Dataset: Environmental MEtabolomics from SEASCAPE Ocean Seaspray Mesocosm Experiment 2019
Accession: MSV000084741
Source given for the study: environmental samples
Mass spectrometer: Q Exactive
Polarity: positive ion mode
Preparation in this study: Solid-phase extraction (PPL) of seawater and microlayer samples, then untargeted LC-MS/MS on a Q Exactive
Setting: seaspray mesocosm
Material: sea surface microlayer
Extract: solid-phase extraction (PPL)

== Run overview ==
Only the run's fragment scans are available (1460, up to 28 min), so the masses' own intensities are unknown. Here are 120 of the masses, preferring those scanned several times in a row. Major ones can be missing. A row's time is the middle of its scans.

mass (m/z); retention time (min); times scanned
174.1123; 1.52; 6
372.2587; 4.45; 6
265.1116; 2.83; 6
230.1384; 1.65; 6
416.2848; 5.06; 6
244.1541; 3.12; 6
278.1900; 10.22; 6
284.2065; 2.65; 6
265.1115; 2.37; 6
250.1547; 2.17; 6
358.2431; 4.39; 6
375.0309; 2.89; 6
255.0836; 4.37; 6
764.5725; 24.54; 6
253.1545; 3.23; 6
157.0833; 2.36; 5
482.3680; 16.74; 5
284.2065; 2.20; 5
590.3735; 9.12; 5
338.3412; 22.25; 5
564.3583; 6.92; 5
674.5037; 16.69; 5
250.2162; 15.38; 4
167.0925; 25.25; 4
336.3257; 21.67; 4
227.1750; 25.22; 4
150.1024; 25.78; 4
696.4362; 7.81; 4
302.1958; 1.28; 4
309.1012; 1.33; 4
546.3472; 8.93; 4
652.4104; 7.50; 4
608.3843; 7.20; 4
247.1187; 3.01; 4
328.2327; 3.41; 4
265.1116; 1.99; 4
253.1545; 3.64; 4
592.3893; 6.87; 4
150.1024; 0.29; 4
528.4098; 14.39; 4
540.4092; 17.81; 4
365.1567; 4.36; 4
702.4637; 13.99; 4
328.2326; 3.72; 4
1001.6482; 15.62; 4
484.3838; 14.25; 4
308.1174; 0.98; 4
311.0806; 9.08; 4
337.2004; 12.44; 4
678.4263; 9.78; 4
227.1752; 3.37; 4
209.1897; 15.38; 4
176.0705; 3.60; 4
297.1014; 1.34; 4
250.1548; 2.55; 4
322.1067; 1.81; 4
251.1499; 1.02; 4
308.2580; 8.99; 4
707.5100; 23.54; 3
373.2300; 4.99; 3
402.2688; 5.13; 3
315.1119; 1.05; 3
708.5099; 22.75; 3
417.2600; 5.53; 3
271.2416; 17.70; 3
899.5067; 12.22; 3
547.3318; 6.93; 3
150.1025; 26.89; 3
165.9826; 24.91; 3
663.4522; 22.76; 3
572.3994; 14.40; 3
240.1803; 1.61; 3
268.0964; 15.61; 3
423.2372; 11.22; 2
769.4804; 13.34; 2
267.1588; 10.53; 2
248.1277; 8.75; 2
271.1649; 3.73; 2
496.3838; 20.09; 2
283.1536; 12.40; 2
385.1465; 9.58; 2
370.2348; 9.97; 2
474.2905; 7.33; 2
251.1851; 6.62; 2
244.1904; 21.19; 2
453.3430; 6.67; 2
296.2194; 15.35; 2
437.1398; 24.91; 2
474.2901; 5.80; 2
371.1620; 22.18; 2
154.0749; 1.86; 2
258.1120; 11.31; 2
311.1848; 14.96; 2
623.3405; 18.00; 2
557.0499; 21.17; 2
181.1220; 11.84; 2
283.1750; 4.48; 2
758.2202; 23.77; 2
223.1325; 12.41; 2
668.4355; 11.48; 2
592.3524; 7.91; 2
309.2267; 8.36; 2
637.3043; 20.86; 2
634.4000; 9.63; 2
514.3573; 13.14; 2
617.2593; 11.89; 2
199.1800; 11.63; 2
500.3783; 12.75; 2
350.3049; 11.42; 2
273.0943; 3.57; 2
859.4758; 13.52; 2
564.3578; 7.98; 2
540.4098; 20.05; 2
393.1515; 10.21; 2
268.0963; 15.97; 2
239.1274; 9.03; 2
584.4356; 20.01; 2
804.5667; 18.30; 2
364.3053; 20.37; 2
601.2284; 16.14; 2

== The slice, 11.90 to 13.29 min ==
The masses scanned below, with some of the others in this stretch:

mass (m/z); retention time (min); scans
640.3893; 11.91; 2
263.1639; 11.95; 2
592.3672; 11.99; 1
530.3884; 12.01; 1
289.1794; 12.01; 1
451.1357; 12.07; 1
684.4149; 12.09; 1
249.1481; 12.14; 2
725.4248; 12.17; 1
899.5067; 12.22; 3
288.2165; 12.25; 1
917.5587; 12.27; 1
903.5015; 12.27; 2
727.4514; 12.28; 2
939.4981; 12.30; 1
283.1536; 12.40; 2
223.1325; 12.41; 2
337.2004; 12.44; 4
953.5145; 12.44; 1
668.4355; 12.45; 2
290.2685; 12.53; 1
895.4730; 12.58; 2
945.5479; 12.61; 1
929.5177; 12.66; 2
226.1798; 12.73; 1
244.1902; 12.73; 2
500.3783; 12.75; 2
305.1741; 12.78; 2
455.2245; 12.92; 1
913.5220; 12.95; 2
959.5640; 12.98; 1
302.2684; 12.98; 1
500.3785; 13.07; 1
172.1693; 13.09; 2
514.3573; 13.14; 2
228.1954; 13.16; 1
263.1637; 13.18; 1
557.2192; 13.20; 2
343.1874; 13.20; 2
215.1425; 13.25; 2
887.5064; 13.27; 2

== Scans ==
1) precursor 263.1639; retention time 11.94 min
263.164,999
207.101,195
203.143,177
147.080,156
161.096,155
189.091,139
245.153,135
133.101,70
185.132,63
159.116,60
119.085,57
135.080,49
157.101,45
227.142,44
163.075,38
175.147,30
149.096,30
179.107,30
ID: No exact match. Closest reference: Terrecyclic Acid, C=C1C(=O)CC2C3CCC(C(=O)O)C12CC3(C)C ([M+H]+ 249.1485), shifted by +14.0157 (+CH2). (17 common, 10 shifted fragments) Formula C16H22O3, [M+H]+. The formula is firmer than the structure.
Annotated peaks:
  119.085 C9H11+
  133.101 C10H13+
  147.080 C10H11O+
  157.101 C12H13+
  159.116 C12H15+
  161.096 C11H13O+
  175.147 C13H19+
  179.107 C11H15O2+
  185.132 C14H17+
  189.091 C12H13O2+
  203.143 C14H19O+
  207.101 C12H15O3+
  227.142 C16H19O+
  245.153 C16H21O2+
  263.164 C16H23O3+ precursor

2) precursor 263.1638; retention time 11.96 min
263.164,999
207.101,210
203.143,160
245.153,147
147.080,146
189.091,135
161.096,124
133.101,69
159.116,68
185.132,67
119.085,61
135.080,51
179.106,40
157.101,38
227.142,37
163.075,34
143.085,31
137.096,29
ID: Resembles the [M+H]+ spectrum of Terrecyclic Acid (C=C1C(=O)CC2C3CCC(C(=O)O)C12CC3(C)C, m/z 249.1485); the precursor differs by +CH2. 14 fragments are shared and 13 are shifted. So [M+H]+ of C16H22O3. Treat the relationship as a lead only.
Annotated peaks:
  119.085 C9H11+
  133.101 C10H13+
  137.096 C9H13O+
  143.085 C11H11+
  147.080 C10H11O+
  157.101 C12H13+
  159.116 C12H15+
  161.096 C11H13O+
  179.106 C11H15O2+
  185.132 C14H17+
  189.091 C12H13O2+
  203.143 C14H19O+
  207.101 C12H15O3+
  227.142 C16H19O+
  245.153 C16H21O2+
  263.164 C16H23O3+ precursor

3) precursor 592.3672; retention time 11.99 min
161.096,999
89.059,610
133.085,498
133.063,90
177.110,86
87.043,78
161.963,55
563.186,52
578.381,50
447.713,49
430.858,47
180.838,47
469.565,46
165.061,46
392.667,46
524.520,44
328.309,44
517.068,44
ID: Small ions: 133.085 C6H13O3+, 89.059 C4H9O2+. Commonly read as 133.085 (polyethylene glycol unit), 89.059 (polyethylene glycol unit), though other structures fit. Ranked ion formulas (unconfirmed): C29H54NO11+, score 0.27.

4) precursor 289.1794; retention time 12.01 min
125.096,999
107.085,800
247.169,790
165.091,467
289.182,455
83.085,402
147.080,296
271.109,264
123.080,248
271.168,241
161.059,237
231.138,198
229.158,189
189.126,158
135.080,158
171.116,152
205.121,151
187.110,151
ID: Ion formula C18H25O3+; adduct and structure open. Confidence 1.00.
Annotated peaks:
  83.085 C6H11+
  107.085 C8H11+
  123.080 C8H11O+
  125.096 C8H13O+
  135.080 C9H11O+
  147.080 C10H11O+
  161.059 C10H9O2+
  165.091 C10H13O2+
  171.116 C13H15+
  189.126 C13H17O+
  205.121 C13H17O2+
  229.158 C16H21O+
  231.138 C15H19O2+
  247.169 C16H23O2+
  271.168 C18H23O2+
  289.182 C18H25O3+ precursor

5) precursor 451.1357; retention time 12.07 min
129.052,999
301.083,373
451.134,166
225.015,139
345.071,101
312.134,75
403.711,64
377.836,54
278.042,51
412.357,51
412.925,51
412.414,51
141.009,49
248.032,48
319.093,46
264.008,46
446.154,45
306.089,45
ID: Likely formula C23H24O8 ([M+Na]+, ion C23H24NaO8+). Confidence 0.92.
Annotated peaks:
  129.052 C4H10NaO3+
  225.015 C11H6NaO4+
  301.083 C18H14NaO3+
  319.093 C18H16NaO4+
  345.071 C19H14NaO5+
  451.134 C23H24NaO8+ precursor

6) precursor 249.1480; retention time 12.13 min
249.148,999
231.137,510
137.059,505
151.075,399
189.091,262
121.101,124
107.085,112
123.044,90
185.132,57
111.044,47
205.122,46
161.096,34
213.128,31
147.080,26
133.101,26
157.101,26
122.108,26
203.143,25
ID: Ion formula C15H21O3+; adduct and structure open. Confidence 1.00.
Annotated peaks:
  107.085 C8H11+
  111.044 C6H7O2+
  121.101 C9H13+
  123.044 C7H7O2+
  133.101 C10H13+
  137.059 C8H9O2+
  147.080 C10H11O+
  151.075 C9H11O2+
  157.101 C12H13+
  161.096 C11H13O+
  185.132 C14H17+
  189.091 C12H13O2+
  203.143 C14H19O+
  205.122 C13H17O2+
  231.137 C15H19O2+
  249.148 C15H21O3+ precursor

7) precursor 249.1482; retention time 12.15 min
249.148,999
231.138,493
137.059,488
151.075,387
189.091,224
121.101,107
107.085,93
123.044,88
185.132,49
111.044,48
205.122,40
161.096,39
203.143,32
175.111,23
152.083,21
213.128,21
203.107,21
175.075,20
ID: Likely formula C15H20O3 ([M+H]+, ion C15H21O3+). Confidence 0.97.
Annotated peaks:
  107.085 C8H11+
  111.044 C6H7O2+
  121.101 C9H13+
  123.044 C7H7O2+
  137.059 C8H9O2+
  151.075 C9H11O2+
  161.096 C11H13O+
  175.075 C11H11O2+
  175.111 C12H15O+
  185.132 C14H17+
  189.091 C12H13O2+
  203.107 C13H15O2+
  203.143 C14H19O+
  205.122 C13H17O2+
  213.128 C15H17O+
  231.138 C15H19O2+
  249.148 C15H21O3+ precursor

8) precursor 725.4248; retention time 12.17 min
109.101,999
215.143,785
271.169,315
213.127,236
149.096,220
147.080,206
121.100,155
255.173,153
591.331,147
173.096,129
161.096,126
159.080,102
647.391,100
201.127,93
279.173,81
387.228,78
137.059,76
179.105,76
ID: Ion formula probably C42H61O10+. Confidence 0.58.
Annotated peaks:
  109.101 C8H13+
  121.100 C9H13+
  137.059 C8H9O2+
  147.080 C10H11O+
  149.096 C10H13O+
  159.080 C11H11O+
  161.096 C11H13O+
  173.096 C12H13O+
  201.127 C14H17O+
  213.127 C15H17O+
  215.143 C15H19O+
  255.173 C18H23O+
  271.169 C18H23O2+
  279.173 C20H23O+
  591.331 C36H47O7+
  647.391 C40H55O7+

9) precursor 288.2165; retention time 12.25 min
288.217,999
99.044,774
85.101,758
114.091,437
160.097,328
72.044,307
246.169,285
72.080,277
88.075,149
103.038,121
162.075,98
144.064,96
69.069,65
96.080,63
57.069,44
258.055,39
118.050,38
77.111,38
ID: Ion formula C15H30NO4+; adduct and structure open. Confidence 0.97.
Annotated peaks:
  57.069 C4H9+
  69.069 C5H9+
  72.044 C3H6NO+
  72.080 C4H10N+
  85.101 C6H13+
  88.075 C4H10NO+
  96.080 C6H10N+
  99.044 C5H7O2+
  103.038 C4H7O3+
  114.091 C6H12NO+
  118.050 C4H8NO3+
  144.064 C6H10NO3+
  160.097 C7H14NO3+
  162.075 C6H12NO4+
  246.169 C12H24NO4+
  288.217 C15H30NO4+ precursor

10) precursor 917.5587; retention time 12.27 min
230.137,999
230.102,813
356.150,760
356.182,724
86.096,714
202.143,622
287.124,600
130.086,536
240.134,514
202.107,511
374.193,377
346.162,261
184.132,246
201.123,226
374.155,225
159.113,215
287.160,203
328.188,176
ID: Small ions: 159.113 C7H15N2O2+, 130.086 C6H12NO2+, 86.096 C5H12N+. Commonly read as 86.096 (leucine or isoleucine immonium), though other structures fit.

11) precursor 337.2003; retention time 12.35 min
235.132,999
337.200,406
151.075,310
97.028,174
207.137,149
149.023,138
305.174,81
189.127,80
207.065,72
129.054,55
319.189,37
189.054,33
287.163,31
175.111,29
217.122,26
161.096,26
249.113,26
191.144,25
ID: Ion formula C19H29O5+; adduct and structure open. Confidence 1.00.
Annotated peaks:
  97.028 C5H5O2+
  129.054 C6H9O3+
  149.023 C8H5O3+
  151.075 C9H11O2+
  189.127 C13H17O+
  207.065 C11H11O4+
  207.137 C13H19O2+
  235.132 C14H19O3+
  305.174 C18H25O4+
  337.200 C19H29O5+ precursor

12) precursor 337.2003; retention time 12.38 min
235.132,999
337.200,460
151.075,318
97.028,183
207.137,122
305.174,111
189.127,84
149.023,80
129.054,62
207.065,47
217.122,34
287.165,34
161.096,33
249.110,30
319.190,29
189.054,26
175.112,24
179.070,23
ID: Ion formula C19H29O5+; adduct and structure open. Confidence 1.00.
Annotated peaks:
  97.028 C5H5O2+
  129.054 C6H9O3+
  149.023 C8H5O3+
  151.075 C9H11O2+
  189.127 C13H17O+
  207.065 C11H11O4+
  207.137 C13H19O2+
  235.132 C14H19O3+
  305.174 C18H25O4+
  337.200 C19H29O5+ precursor

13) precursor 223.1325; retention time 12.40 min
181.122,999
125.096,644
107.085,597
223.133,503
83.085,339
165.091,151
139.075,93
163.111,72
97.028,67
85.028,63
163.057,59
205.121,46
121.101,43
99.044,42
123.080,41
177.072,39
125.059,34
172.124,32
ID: Ion formula C13H19O3+; adduct and structure open. Confidence 0.99.
Annotated peaks:
  83.085 C6H11+
  85.028 C4H5O2+
  97.028 C5H5O2+
  99.044 C5H7O2+
  107.085 C8H11+
  121.101 C9H13+
  123.080 C8H11O+
  125.096 C8H13O+
  139.075 C8H11O2+
  163.111 C11H15O+
  165.091 C10H13O2+
  181.122 C11H17O2+
  205.121 C13H17O2+
  223.133 C13H19O3+ precursor

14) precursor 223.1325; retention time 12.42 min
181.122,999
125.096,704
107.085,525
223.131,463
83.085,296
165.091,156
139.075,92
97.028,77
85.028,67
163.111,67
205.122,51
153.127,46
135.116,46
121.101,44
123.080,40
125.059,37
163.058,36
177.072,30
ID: Ion formula C13H19O3+; adduct and structure open. Confidence 0.99.
Annotated peaks:
  83.085 C6H11+
  85.028 C4H5O2+
  97.028 C5H5O2+
  107.085 C8H11+
  121.101 C9H13+
  123.080 C8H11O+
  125.096 C8H13O+
  135.116 C10H15+
  139.075 C8H11O2+
  153.127 C10H17O+
  163.111 C11H15O+
  165.091 C10H13O2+
  181.122 C11H17O2+
  205.122 C13H17O2+
  223.131 C13H19O3+ precursor

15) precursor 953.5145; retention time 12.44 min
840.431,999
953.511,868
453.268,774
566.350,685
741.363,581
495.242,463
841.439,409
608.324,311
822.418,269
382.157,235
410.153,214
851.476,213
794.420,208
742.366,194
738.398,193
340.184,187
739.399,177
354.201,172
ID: Not annotated.

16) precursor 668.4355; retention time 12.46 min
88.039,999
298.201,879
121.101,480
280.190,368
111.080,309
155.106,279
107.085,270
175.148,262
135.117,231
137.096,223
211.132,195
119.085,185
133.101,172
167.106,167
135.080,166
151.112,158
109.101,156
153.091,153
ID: Ion formula probably C36H62NO10+. Confidence 0.85.
Annotated peaks:
  88.039 C3H6NO2+
  107.085 C8H11+
  109.101 C8H13+
  111.080 C7H11O+
  119.085 C9H11+
  121.101 C9H13+
  133.101 C10H13+
  135.080 C9H11O+
  135.117 C10H15+
  137.096 C9H13O+
  151.112 C10H15O+
  153.091 C9H13O2+
  155.106 C9H15O2+
  167.106 C10H15O2+
  175.148 C13H19+
  211.132 C12H19O3+
  280.190 C16H26NO3+
  298.201 C16H28NO4+

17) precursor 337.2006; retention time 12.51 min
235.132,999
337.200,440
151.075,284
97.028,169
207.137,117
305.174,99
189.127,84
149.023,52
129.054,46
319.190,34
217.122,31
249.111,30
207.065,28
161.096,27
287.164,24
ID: Ion formula C19H29O5+; adduct and structure open. Confidence 1.00.
Annotated peaks:
  97.028 C5H5O2+
  129.054 C6H9O3+
  149.023 C8H5O3+
  151.075 C9H11O2+
  189.127 C13H17O+
  207.137 C13H19O2+
  235.132 C14H19O3+
  305.174 C18H25O4+
  337.200 C19H29O5+ precursor

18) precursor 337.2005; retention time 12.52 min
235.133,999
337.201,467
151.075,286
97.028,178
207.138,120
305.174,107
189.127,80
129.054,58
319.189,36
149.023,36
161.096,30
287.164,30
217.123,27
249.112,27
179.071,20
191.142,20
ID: Ion formula C19H29O5+; adduct and structure open. Confidence 1.00.
Annotated peaks:
  97.028 C5H5O2+
  129.054 C6H9O3+
  151.075 C9H11O2+
  189.127 C13H17O+
  207.138 C13H19O2+
  235.133 C14H19O3+
  305.174 C18H25O4+
  337.201 C19H29O5+ precursor

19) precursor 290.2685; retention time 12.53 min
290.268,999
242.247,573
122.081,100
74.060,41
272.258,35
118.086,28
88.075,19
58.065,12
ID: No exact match. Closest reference: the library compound, CCCCCCCCCCCCCNC(CO)C(=O)O ([M+H]+ 288.2533), shifted by +2.0157 (+H2). (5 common, 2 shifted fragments) That gives C16H35NO3 ([M+H]+). Treat the relationship as a lead only.
Annotated peaks:
  58.065 C3H8N+
  74.060 C3H8NO+
  242.247 C15H32NO+
  272.258 C16H34NO2+
  290.268 C16H36NO3+ precursor

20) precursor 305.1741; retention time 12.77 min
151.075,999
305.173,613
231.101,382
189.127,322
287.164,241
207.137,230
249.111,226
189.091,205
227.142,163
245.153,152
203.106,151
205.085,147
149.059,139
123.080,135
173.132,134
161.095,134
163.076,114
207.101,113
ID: Ion formula C18H25O4+; adduct and structure open. Confidence 0.99.
Annotated peaks:
  123.080 C8H11O+
  149.059 C9H9O2+
  151.075 C9H11O2+
  161.095 C11H13O+
  163.076 C10H11O2+
  173.132 C13H17+
  189.091 C12H13O2+
  189.127 C13H17O+
  203.106 C13H15O2+
  205.085 C12H13O3+
  207.101 C12H15O3+
  207.137 C13H19O2+
  227.142 C16H19O+
  231.101 C14H15O3+
  245.153 C16H21O2+
  249.111 C14H17O4+
  287.164 C18H23O3+
  305.173 C18H25O4+ precursor

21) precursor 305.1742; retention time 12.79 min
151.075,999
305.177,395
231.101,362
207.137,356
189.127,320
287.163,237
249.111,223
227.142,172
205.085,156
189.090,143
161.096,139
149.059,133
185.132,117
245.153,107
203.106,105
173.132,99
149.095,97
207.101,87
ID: Ion formula C18H25O4+; adduct and structure open. Confidence 0.99.
Annotated peaks:
  149.059 C9H9O2+
  149.095 C10H13O+
  151.075 C9H11O2+
  161.096 C11H13O+
  173.132 C13H17+
  185.132 C14H17+
  189.090 C12H13O2+
  189.127 C13H17O+
  203.106 C13H15O2+
  205.085 C12H13O3+
  207.101 C12H15O3+
  207.137 C13H19O2+
  227.142 C16H19O+
  231.101 C14H15O3+
  245.153 C16H21O2+
  249.111 C14H17O4+
  287.163 C18H23O3+
  305.177 C18H25O4+ precursor

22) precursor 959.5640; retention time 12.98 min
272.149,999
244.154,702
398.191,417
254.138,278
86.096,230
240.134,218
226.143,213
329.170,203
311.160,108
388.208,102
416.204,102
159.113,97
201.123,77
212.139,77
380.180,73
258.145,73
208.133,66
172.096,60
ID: Small ions: 159.113 C7H15N2O2+, 86.096 C5H12N+. Commonly read as 86.096 (leucine or isoleucine immonium), though other structures fit.

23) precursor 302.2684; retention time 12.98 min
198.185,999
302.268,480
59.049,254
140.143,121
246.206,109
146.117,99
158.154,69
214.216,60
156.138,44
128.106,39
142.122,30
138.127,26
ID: Ion formula C17H36NO3+; adduct and structure open. Confidence 0.93.
Annotated peaks:
  59.049 C3H7O+
  140.143 C9H18N+
  146.117 C7H16NO2+
  156.138 C9H18NO+
  158.154 C9H20NO+
  198.185 C12H24NO+
  214.216 C13H28NO+
  246.206 C13H28NO3+
  302.268 C17H36NO3+ precursor

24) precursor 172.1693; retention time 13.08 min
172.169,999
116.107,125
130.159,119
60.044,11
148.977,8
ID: Likely formula C10H21NO ([M+H]+, ion C10H22NO+). Confidence 0.98. Likely class: Carboxylic acids and derivatives.
Annotated peaks:
  60.044 C2H6NO+
  116.107 C6H14NO+
  130.159 C8H20N+
  172.169 C10H22NO+ precursor
Chance of each structure for C10H21NO [M+H]+:
  17% N,N-Dibutylacetamide, CCCCN(CCCC)C(C)=O
  83% other

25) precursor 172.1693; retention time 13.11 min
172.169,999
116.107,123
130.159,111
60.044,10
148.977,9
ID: Likely formula C10H21NO ([M+H]+, ion C10H22NO+). Confidence 0.98. Likely class: Carboxylic acids and derivatives.
Annotated peaks:
  60.044 C2H6NO+
  116.107 C6H14NO+
  130.159 C8H20N+
  172.169 C10H22NO+ precursor
Chance of each structure for C10H21NO [M+H]+:
  17% N,N-Dibutylacetamide, CCCCN(CCCC)C(C)=O
  83% other

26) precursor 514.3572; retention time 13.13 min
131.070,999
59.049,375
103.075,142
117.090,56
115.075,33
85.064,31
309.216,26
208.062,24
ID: Likely formula C24H48O10 ([M+NH4]+, ion C24H52NO10+). Confidence 0.96.
Annotated peaks:
  59.049 C3H7O+
  103.075 C5H11O2+
  117.090 C6H13O2+
  131.070 C6H11O3+
Chance of each structure for C24H48O10 [M+NH4]+:
  16% CC(O)COC(C)COC(C)COC(C)COC(C)COC(C)COC(C)COC(C)C(=O)O (in silico)
  8% CC(O)COC(C)COC(C)COC(C)C(=O)OC(C)COC(C)COC(C)COC(C)CO
  4% CC(O)COC(C)COC(C)COC(C)COC(C)COC(C)COC(C)COCCC(=O)O
  72% other

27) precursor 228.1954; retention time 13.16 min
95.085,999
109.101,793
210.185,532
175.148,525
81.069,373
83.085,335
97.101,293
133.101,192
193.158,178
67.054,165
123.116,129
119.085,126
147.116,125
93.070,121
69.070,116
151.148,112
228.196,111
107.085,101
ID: Ion formula C13H26NO2+; adduct and structure open. Confidence 1.00. Likely class: Fatty Acyls.
Annotated peaks:
  67.054 C5H7+
  69.070 C5H9+
  81.069 C6H9+
  83.085 C6H11+
  93.070 C7H9+
  95.085 C7H11+
  97.101 C7H13+
  107.085 C8H11+
  109.101 C8H13+
  119.085 C9H11+
  123.116 C9H15+
  133.101 C10H13+
  147.116 C11H15+
  151.148 C11H19+
  175.148 C13H19+
  193.158 C13H21O+
  210.185 C13H24NO+
  228.196 C13H26NO2+ precursor

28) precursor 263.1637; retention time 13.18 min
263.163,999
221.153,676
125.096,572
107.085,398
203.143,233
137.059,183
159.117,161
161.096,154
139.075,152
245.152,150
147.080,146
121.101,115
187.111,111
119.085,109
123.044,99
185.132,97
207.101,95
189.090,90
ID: Ion formula C16H23O3+; adduct and structure open. Confidence 1.00.
Annotated peaks:
  107.085 C8H11+
  119.085 C9H11+
  121.101 C9H13+
  123.044 C7H7O2+
  125.096 C8H13O+
  137.059 C8H9O2+
  139.075 C8H11O2+
  147.080 C10H11O+
  159.117 C12H15+
  161.096 C11H13O+
  185.132 C14H17+
  187.111 C13H15O+
  189.090 C12H13O2+
  203.143 C14H19O+
  207.101 C12H15O3+
  221.153 C14H21O2+
  245.152 C16H21O2+
  263.163 C16H23O3+ precursor

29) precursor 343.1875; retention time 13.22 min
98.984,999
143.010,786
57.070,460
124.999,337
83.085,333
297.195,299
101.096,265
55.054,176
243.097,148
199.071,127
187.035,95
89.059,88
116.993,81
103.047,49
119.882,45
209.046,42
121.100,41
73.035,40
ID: Likely formula C14H31O7P ([M+H]+, ion C14H32O7P+). Confidence 0.97. Likely class: Organic phosphoric acids and derivatives.
Annotated peaks:
  55.054 C4H7+
  57.070 C4H9+
  83.085 C6H11+
  89.059 C4H9O2+
  98.984 H4O4P+
  101.096 C6H13O+
  121.100 C9H13+
  124.999 C2H6O4P+
  143.010 C2H8O5P+

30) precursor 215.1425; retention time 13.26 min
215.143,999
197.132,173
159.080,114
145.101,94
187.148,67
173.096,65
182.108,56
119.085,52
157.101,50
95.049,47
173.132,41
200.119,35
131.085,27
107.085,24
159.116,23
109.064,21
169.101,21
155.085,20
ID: Ion formula C15H19O+; adduct and structure open. Confidence 1.00. Likely class: Prenol lipids.
Annotated peaks:
  95.049 C6H7O+
  107.085 C8H11+
  109.064 C7H9O+
  119.085 C9H11+
  131.085 C10H11+
  145.101 C11H13+
  155.085 C12H11+
  157.101 C12H13+
  159.080 C11H11O+
  159.116 C12H15+
  169.101 C13H13+
  173.096 C12H13O+
  173.132 C13H17+
  182.108 C14H14+•
  187.148 C14H19+
  197.132 C15H17+
  200.119 C14H16O+•
  215.143 C15H19O+ precursor

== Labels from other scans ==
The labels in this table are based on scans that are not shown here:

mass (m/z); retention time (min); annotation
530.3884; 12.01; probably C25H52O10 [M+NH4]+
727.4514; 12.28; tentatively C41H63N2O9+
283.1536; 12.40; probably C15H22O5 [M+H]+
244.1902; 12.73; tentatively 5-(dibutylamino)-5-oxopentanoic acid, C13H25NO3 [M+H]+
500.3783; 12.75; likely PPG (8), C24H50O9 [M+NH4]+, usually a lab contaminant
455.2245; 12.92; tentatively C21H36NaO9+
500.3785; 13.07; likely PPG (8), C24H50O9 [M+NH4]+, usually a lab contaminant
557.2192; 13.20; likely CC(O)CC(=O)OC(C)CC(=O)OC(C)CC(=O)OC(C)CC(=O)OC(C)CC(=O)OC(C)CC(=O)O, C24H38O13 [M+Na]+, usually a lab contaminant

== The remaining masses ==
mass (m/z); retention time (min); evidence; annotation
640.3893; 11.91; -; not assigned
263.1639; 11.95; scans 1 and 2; probably C16H22O3 [M+H]+
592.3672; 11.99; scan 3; not assigned
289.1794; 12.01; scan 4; C18H25O3+
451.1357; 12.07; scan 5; probably C23H24O8 [M+Na]+
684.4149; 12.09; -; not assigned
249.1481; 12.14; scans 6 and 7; probably C15H20O3 [M+H]+
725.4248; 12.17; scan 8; tentatively C42H61O10+
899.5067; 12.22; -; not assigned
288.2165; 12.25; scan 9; C15H30NO4+
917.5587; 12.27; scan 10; not assigned
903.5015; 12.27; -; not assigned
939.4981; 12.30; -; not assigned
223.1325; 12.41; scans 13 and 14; C13H19O3+
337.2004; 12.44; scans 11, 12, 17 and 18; C19H29O5+
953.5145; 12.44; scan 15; not assigned
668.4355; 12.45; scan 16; tentatively C36H62NO10+
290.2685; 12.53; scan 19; probably C16H35NO3 [M+H]+
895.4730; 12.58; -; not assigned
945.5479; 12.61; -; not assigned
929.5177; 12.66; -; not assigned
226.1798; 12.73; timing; probably [M+H-H2O]+ of the molecule that gives 244.1902 (tentatively 5-(dibutylamino)-5-oxopentanoic acid)
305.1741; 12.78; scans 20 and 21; C18H25O4+
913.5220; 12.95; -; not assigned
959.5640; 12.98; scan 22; not assigned
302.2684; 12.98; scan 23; C17H36NO3+
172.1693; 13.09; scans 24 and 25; probably C10H21NO [M+H]+
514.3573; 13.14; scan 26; probably C24H48O10 [M+NH4]+
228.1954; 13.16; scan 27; C13H26NO2+
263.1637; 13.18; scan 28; C16H23O3+
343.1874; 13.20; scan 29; probably C14H31O7P [M+H]+
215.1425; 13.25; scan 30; C15H19O+
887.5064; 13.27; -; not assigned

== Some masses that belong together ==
- At 12.73 min, 2 masses probably come from one molecule, tentatively 5-(dibutylamino)-5-oxopentanoic acid (C13H25NO3): 244.1902 [M+H]+ and 226.1798 [M+H-H2O]+.